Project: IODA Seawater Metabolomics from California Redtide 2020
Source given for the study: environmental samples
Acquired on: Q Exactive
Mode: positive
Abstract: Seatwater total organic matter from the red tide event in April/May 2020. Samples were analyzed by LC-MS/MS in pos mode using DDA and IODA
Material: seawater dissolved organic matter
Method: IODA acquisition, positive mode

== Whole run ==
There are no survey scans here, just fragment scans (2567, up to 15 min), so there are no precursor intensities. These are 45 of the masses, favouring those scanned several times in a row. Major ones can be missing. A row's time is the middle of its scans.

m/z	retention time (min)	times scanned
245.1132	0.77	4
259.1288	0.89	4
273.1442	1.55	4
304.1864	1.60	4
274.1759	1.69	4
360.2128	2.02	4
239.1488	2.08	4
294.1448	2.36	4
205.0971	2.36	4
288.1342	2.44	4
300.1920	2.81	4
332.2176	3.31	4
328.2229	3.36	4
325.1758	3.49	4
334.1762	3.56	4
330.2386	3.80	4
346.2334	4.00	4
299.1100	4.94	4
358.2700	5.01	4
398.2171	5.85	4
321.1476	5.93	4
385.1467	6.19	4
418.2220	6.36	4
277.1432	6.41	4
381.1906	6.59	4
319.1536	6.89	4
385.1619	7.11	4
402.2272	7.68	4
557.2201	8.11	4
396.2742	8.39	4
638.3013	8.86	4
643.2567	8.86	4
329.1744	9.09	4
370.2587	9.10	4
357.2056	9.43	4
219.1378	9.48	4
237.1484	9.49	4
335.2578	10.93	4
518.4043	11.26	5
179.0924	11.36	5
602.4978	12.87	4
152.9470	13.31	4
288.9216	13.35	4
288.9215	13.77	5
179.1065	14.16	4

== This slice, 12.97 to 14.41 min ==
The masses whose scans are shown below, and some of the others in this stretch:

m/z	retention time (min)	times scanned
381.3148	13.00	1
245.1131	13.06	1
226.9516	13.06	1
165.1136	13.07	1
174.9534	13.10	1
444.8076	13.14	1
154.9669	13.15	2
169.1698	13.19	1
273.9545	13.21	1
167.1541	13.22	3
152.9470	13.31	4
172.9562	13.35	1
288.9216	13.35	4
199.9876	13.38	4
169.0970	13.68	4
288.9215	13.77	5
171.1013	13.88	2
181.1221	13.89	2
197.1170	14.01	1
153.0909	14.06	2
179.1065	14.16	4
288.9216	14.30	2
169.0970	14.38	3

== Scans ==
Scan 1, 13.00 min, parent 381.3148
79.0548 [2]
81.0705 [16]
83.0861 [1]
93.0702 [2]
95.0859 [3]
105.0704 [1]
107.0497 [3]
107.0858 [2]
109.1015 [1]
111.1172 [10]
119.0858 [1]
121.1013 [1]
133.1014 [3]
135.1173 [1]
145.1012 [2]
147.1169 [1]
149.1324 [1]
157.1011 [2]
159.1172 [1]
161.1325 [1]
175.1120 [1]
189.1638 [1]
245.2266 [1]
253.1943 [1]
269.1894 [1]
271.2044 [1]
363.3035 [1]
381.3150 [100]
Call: The ion is C27H41O+. Likely class: Steroids and steroid derivatives.

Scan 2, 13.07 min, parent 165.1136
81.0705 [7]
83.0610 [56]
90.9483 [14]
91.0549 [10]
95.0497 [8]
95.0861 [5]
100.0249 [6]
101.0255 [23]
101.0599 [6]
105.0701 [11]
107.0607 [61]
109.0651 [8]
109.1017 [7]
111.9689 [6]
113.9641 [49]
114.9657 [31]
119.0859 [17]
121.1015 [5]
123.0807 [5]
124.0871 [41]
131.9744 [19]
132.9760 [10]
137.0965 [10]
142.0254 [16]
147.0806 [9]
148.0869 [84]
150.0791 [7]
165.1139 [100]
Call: Assigned product ions: 148.0869 C8H10N3+, 124.0871 C6H10N3+, 107.0607 C6H7N2+, 83.0610 C4H7N2+. The ion is C8H13N4+.

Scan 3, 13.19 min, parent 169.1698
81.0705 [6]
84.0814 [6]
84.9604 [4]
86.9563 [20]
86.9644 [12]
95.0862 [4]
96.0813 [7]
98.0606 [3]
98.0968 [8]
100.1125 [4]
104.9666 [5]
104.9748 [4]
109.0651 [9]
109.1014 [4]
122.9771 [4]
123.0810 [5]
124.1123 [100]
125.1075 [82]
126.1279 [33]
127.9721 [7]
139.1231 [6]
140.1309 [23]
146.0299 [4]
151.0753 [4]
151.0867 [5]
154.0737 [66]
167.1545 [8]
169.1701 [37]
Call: Fragment formulas: 126.1279 C8H16N+, 125.1075 C7H13N2+, 124.1123 C8H14N+. C10H21N2+; most likely C10H20N2 as [M+H]+. No structure assigned.

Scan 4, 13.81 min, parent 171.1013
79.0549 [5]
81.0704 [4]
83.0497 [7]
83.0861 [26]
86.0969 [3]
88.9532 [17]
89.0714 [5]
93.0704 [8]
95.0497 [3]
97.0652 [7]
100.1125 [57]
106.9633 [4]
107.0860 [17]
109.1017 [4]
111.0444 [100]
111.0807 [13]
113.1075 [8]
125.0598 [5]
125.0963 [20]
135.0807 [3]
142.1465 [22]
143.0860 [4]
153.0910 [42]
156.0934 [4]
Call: Assigned product ions: 153.0910 C9H13O2+, 111.0444 C6H7O2+, 83.0861 C6H11+. C9H15O3+; most likely C9H14O3 as [M+H]+. No structure assigned.
Possible structures for C9H14O3 [M+H]+ (probability):
  17% 4-hydroxybut-2-enyl 2-methylbut-2-enoate, CC=C(C)C(=O)OCC=CCO
  5% 3-Hexenyl pyruvate, CCC=CCCOC(=O)C(C)=O
  78% other

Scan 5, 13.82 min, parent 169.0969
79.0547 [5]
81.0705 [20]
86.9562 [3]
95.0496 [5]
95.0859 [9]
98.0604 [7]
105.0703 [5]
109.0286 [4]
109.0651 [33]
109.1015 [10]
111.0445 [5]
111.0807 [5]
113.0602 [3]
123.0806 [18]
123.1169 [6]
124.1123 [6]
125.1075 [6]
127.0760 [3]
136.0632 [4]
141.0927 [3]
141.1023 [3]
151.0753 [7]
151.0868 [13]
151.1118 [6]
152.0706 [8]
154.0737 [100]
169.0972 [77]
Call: C8H13N2O2+; most likely C8H12N2O2 as [M+H]+. No structure assigned.

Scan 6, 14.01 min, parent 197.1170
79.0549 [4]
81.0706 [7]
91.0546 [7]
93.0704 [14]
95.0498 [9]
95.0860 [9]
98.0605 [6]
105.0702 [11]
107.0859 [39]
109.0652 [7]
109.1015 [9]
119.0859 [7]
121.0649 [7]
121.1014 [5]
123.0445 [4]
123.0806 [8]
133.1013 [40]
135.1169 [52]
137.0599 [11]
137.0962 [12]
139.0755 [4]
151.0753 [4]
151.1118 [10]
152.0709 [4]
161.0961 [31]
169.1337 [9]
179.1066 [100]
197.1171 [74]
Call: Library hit: Loliolide; C11H16O3; [M+H]+; CC1(C)CC(O)CC2(C)OC(=O)C=C12. Belongs to Organoheterocyclic compounds > Benzofurans.

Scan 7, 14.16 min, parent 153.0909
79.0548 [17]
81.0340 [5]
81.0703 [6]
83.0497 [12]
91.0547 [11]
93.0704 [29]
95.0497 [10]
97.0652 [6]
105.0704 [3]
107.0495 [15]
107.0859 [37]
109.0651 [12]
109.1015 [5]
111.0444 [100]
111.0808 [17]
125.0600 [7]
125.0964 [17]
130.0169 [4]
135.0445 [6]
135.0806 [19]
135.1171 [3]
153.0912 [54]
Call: Fragment formulas: 111.0444 C6H7O2+, 107.0859 C8H11+, 93.0704 C7H9+. C9H13O2+; most likely C9H12O2 as [M+H]+. No structure assigned.
Possible structures for C9H12O2 [M+H]+ (probability):
  7% 2-Isopropyl-1,4-benzenediol, CC(C)c1cc(O)ccc1O
  7% 4-butylcyclopent-4-ene-1,3-dione, CCCCC1=CC(=O)CC1=O
  5% 3-butylidene-5-methylfuran-2-one, CCCC=C1C=C(C)OC1=O
  81% other

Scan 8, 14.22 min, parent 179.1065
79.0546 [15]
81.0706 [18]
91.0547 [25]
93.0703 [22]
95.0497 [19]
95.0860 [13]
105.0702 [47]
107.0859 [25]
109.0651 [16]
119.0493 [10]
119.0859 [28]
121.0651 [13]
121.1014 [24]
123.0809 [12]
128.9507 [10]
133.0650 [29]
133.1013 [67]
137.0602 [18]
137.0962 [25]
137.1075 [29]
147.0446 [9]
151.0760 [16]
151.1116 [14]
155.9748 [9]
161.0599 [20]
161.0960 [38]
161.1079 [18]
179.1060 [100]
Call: The ion is C11H15O2+.

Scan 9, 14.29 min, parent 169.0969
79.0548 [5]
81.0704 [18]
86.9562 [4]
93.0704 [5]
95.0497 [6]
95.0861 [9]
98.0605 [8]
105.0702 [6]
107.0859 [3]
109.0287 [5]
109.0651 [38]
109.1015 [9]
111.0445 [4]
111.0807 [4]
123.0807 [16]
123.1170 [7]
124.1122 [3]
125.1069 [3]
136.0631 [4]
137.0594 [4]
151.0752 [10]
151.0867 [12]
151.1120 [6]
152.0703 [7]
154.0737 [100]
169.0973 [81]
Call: C8H13N2O2+; most likely C8H12N2O2 as [M+H]+. No structure assigned.

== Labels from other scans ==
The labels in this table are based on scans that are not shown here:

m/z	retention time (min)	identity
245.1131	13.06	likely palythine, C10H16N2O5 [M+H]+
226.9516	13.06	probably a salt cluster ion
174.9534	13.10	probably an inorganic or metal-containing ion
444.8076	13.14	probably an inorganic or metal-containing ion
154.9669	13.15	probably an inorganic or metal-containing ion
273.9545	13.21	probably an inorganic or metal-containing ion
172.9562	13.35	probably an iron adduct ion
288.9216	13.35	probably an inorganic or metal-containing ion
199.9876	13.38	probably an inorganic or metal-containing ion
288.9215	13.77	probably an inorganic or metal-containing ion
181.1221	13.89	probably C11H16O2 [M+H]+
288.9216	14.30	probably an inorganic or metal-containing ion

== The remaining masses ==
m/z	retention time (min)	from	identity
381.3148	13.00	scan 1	C27H41O+
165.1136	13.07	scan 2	C8H13N4+
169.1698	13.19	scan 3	probably C10H20N2 [M+H]+
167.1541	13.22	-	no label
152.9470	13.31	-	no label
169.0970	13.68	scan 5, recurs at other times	probably C8H12N2O2 [M+H]+ (perhaps background, or a peak's tail)
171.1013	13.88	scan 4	probably C9H14O3 [M+H]+
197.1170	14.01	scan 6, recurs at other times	putatively Loliolide, C11H16O3 [M+H]+ (perhaps background, or a peak's tail)
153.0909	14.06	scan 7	probably C9H12O2 [M+H]+
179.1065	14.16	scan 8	C11H15O2+
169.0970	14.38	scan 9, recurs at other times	probably C8H12N2O2 [M+H]+ (perhaps background, or a peak's tail)